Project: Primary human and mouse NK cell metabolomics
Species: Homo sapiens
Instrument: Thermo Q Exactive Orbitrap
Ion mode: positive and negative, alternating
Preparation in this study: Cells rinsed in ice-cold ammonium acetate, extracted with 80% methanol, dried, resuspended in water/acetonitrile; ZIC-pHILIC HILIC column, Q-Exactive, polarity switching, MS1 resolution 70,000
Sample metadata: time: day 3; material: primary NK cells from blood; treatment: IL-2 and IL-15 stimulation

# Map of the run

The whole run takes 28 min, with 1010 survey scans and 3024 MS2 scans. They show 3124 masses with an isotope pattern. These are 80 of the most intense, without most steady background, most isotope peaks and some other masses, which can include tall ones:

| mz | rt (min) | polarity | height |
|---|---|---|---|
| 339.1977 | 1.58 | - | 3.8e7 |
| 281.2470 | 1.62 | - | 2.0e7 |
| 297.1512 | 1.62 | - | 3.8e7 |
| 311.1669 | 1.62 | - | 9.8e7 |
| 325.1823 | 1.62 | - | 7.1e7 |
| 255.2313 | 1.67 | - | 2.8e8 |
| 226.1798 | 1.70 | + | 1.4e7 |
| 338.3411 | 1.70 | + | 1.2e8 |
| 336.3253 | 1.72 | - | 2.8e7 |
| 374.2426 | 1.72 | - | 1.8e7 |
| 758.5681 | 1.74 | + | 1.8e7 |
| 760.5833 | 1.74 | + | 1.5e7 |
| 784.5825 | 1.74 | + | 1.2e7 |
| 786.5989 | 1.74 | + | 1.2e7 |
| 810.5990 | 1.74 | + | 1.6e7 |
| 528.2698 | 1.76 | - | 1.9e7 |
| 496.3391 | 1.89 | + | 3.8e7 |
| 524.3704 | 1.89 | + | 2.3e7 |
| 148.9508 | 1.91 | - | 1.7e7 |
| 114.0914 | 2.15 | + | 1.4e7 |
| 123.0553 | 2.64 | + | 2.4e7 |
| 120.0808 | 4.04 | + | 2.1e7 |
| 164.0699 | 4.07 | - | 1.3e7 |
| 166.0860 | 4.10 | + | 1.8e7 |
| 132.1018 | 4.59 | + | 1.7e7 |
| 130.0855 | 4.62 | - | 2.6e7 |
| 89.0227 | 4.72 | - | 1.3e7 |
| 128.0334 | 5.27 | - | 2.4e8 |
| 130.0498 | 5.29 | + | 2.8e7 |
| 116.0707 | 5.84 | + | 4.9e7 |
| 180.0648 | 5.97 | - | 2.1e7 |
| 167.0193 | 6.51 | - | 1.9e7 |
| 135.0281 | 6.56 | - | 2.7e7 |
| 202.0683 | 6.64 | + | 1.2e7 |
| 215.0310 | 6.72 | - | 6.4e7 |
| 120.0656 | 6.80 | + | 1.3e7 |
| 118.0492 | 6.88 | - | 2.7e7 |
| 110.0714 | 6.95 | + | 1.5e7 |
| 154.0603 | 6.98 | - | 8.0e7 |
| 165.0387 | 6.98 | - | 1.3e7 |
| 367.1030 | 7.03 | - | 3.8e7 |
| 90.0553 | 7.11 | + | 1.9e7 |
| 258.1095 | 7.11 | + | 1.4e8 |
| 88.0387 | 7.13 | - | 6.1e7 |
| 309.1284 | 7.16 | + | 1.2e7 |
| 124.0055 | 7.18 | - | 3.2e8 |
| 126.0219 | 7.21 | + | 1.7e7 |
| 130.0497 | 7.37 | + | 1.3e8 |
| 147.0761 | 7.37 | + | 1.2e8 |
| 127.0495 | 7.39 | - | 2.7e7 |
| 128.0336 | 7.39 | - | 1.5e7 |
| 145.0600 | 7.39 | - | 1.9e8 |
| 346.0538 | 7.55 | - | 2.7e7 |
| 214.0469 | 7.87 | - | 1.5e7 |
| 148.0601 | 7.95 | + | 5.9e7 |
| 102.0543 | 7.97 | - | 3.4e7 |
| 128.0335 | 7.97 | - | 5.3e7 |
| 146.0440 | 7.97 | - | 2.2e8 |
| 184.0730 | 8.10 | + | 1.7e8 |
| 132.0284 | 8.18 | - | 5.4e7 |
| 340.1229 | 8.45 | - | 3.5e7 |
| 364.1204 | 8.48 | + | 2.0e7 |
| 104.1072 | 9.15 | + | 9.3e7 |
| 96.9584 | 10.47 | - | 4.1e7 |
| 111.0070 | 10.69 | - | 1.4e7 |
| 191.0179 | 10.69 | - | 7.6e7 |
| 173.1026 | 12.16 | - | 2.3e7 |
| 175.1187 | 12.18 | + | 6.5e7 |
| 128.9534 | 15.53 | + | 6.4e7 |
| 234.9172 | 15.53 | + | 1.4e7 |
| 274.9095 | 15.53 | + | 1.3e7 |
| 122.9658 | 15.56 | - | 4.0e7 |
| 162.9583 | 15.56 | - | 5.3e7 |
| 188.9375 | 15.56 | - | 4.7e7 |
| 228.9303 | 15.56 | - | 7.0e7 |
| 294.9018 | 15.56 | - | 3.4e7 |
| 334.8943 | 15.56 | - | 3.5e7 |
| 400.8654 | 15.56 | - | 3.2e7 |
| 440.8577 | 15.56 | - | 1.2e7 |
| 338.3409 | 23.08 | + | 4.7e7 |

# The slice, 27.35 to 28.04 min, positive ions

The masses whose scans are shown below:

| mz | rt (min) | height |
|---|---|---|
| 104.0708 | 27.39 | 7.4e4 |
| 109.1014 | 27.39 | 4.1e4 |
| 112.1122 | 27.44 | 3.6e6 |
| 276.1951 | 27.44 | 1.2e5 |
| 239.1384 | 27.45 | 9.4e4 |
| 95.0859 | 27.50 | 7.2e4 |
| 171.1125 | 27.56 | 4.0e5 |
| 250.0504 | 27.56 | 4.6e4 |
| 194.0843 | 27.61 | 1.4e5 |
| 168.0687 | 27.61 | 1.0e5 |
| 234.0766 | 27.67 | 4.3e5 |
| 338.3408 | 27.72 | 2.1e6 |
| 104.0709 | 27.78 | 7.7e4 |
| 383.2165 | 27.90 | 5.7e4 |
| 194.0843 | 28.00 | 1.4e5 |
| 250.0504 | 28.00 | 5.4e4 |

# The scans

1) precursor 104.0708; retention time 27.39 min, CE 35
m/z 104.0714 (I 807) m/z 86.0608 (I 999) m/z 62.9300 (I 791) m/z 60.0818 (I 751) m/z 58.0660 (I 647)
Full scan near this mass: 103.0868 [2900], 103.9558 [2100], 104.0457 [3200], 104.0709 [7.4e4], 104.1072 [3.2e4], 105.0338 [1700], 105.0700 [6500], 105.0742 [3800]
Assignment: Peaks explained: 86.0608 C4H8NO+, 60.0818 C3H10N+, 58.0660 C3H8N+. Ion formula C4H10NO2+; adduct and structure open.

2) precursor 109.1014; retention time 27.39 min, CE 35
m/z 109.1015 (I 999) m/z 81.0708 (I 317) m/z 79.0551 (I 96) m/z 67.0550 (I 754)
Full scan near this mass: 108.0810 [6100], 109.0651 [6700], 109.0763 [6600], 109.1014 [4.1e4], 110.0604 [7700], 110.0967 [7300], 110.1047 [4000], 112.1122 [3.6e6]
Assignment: Assigned ions: 81.0708 C6H9+, 79.0551 C6H7+, 67.0550 C5H7+. Ion formula C8H13+; adduct and structure open.

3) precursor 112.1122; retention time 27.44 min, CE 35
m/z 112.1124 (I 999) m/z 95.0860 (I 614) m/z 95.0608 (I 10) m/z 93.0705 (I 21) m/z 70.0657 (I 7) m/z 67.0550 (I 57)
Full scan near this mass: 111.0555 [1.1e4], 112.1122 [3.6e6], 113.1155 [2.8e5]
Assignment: Fragments: 95.0860 C7H11+, 67.0550 C5H7+. Ion formula C7H14N+; adduct and structure open.

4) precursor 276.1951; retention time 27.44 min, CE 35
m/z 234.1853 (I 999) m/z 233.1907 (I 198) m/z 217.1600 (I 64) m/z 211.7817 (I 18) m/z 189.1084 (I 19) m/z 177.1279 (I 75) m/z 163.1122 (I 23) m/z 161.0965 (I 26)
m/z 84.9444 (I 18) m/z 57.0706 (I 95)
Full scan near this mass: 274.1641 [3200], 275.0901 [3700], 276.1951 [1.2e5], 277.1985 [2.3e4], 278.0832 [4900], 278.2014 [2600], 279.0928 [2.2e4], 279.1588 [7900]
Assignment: Assigned ions: 234.1853 C15H24NO+, 233.1907 C16H25O+. Ion formula C17H26NO2+; adduct and structure open.

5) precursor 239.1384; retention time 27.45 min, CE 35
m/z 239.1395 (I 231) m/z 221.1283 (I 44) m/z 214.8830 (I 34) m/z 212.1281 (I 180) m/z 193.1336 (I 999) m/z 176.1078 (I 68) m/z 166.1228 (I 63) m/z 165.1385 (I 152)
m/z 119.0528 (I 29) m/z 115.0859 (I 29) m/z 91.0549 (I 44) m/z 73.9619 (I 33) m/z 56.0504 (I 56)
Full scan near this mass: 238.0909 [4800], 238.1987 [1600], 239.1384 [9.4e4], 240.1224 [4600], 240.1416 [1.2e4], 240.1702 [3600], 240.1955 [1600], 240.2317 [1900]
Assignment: Fragments: 212.1281 C11H18NO3+, 193.1336 C11H17N2O+, 176.1078 C11H14NO+, 166.1228 C10H16NO+, 165.1385 C10H17N2+, 56.0504 C3H6N+. Ion formula C12H19N2O3+; adduct and structure open. Class: Carboxylic acids and derivatives.
Ranked candidates for C12H18N2O3 [M+H]+:
O=C(O)C1C2CNCC(C2)C2CCCC(=O)N21 (4%)
2-amino-6-(2-formyl-5-methylpyrrol-1-yl)hexanoic acid, Cc1ccc(C=O)n1CCCCC(N)C(=O)O (in silico) (4%)
O=C(O)C1CC2(CN1)CC1(CCCC1)NC2=O (3%)
not listed (89%)

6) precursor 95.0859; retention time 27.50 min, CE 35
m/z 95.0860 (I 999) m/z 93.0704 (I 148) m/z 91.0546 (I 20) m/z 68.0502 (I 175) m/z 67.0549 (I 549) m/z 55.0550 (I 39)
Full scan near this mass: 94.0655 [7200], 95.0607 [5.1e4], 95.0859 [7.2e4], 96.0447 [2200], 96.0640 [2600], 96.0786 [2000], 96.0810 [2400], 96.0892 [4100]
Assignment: Fragment formulas: 67.0549 C5H7+, 55.0550 C4H7+. Ion formula C7H11+; adduct and structure open.

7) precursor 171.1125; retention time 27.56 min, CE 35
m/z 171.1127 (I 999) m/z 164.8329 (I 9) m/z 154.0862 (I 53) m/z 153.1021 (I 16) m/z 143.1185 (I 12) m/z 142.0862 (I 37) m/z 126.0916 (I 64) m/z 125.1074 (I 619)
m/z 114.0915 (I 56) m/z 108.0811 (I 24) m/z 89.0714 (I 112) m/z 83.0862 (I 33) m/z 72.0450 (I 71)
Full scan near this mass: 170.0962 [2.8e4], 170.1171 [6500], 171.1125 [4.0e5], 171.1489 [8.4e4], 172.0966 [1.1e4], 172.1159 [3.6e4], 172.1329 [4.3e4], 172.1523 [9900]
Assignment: Peaks explained: 125.1074 C7H13N2+, 89.0714 C3H9N2O+. Ion formula C8H15N2O2+; adduct and structure open.

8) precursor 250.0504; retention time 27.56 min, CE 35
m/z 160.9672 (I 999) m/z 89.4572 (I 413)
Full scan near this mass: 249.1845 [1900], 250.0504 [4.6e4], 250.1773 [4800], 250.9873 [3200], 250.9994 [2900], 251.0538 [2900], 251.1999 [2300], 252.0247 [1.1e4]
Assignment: Ion formula C7H17KNO4S+; adduct and structure open. This ion alone may not settle the call.

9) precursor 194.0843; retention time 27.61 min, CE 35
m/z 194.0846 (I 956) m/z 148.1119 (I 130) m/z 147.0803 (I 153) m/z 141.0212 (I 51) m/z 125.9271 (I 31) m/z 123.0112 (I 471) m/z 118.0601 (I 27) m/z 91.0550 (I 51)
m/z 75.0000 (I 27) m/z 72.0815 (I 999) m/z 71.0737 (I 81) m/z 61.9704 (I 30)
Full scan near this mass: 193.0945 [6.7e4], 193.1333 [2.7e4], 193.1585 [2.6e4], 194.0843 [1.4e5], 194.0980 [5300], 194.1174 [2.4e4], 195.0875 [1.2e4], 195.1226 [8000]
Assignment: Assigned product ions: 123.0112 C3H7O3S+, 91.0550 C7H7+, 72.0815 C4H10N+. Tentative composition C7H16NO3S+.

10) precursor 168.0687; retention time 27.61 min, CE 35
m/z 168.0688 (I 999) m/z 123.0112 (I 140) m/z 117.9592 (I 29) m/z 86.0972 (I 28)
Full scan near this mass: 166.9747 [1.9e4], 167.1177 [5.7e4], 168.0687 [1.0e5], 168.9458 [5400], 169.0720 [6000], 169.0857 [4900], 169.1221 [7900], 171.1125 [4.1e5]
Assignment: Fragment formulas: 123.0112 C3H7O3S+, 86.0972 C5H12N+. Ion formula C5H14NO3S+; adduct and structure open. Class: Organic sulfonic acids and derivatives. Possibly formed in the source.

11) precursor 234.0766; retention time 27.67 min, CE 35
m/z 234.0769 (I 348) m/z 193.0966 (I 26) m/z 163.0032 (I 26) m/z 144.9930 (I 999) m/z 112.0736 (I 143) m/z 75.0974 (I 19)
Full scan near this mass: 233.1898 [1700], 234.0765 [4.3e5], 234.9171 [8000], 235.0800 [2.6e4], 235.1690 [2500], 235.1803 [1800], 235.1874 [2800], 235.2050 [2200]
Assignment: Fragments: 144.9930 C3H6NaO3S+, 112.0736 C4H11NNaO+. Likely formula C7H17NO4S ([M+Na]+, ion C7H17NNaO4S+). Class: Organic sulfonic acids and derivatives.
Ranked candidates for C7H17NO4S [M+Na]+:
C[N+](C)(CCO)CCCS(=O)(=O)[O-] (33%)
not listed (67%)

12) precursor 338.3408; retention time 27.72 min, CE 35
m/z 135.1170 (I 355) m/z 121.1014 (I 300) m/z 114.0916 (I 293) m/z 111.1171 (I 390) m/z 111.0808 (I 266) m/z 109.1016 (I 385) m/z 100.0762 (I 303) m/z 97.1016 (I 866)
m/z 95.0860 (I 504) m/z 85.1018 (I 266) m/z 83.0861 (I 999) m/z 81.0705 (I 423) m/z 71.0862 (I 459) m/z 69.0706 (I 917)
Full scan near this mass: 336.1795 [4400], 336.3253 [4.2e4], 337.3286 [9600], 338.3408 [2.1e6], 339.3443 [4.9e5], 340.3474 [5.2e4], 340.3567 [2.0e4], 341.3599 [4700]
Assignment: Assigned ions: 83.0861 C6H11+, 69.0706 C5H9+. Likely formula C22H43NO ([M+H]+, ion C22H44NO+). Class: Fatty Acyls.

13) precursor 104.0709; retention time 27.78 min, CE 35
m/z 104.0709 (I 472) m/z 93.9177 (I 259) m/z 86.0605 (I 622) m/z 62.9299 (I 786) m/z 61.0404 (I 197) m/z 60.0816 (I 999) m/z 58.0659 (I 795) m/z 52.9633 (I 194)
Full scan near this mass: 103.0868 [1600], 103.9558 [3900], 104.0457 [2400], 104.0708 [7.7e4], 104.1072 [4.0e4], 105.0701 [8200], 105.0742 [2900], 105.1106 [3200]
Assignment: Neutral losses: H2O to 86.0605, CO2 to 60.0816, CH2O2 to 58.0659. Peaks explained: 86.0605 C4H8NO+, 60.0816 C3H10N+, 58.0659 C3H8N+. Likely formula C4H9NO2 ([M+H]+, ion C4H10NO2+).

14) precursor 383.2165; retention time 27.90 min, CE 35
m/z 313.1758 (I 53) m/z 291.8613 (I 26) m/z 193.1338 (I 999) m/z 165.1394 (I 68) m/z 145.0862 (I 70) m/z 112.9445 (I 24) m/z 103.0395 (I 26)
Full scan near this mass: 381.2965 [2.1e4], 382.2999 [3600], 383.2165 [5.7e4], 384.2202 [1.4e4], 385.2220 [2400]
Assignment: Small ions: 165.1394 C10H17N2+. Ranked ion formulas (unconfirmed): C19H31N2O6+ 0.44. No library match.

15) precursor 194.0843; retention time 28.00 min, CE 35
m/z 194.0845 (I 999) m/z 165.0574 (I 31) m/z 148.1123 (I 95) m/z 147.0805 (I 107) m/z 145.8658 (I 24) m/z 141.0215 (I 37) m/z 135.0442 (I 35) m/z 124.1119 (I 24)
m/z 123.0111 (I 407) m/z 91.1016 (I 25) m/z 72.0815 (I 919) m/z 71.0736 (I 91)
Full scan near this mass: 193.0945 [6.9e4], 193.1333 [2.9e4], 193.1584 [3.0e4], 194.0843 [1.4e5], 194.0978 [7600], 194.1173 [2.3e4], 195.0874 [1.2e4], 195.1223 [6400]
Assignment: Fragments: 123.0111 C3H7O3S+, 72.0815 C4H10N+. [M+H-H2O]+ of C7H17NO4S; a weak lead is 3-[2-hydroxypropyl(methyl)amino]propane-1-sulfonic acid, CC(O)CN(C)CCCS(=O)(=O)O or something close to it.
Ranked candidates for C7H17NO4S [M+H-H2O]+:
3-[2-hydroxypropyl(methyl)amino]propane-1-sulfonic acid, CC(O)CN(C)CCCS(=O)(=O)O (27%)
C[N+](C)(CCO)CCCS(=O)(=O)[O-] (3%)
not listed (70%)

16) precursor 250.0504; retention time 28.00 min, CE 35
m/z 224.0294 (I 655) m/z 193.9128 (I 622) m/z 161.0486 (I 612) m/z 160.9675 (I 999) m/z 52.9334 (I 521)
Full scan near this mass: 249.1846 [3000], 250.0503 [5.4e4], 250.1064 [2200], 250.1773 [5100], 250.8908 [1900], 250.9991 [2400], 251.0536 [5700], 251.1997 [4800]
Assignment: Reads as inorganic or metal-containing ion.

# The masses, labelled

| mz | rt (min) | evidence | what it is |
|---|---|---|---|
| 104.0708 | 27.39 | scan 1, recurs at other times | C4H10NO2+ (perhaps background, or a peak's tail) |
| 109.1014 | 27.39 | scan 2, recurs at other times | C8H13+ (perhaps background, or a peak's tail) |
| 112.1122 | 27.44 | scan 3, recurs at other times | C7H14N+ (perhaps background, or a peak's tail) |
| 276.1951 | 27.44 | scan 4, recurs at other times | C17H26NO2+ (perhaps background, or a peak's tail) |
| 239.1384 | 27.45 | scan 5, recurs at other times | C12H19N2O3+ (perhaps background, or a peak's tail) |
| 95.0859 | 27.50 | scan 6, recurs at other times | C7H11+ (perhaps background, or a peak's tail) |
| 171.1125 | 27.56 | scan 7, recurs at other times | C8H15N2O2+ (perhaps background, or a peak's tail) |
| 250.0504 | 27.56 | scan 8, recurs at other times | probably C7H17KNO4S+ (perhaps background, or a peak's tail) |
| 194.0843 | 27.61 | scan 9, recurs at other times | tentatively C7H16NO3S+ (perhaps background, or a peak's tail) |
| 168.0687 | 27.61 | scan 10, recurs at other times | C5H14NO3S+ (perhaps background, or a peak's tail) |
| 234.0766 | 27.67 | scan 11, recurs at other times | probably C7H17NO4S [M+Na]+ (perhaps background, or a peak's tail) |
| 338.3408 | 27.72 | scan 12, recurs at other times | probably C22H43NO [M+H]+ (perhaps background, or a peak's tail) |
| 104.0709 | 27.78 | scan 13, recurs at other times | probably C4H9NO2 [M+H]+ (perhaps background, or a peak's tail) |
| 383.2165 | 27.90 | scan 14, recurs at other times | unknown (perhaps background, or a peak's tail) |
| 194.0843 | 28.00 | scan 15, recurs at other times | tentatively 3-[2-hydroxypropyl(methyl)amino]propane-1-sulfonic acid or an isomer, C7H17NO4S [M+H-H2O]+, usually a lab contaminant (perhaps background, or a peak's tail) |
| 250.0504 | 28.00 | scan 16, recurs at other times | probably an inorganic or metal-containing ion (perhaps background, or a peak's tail) |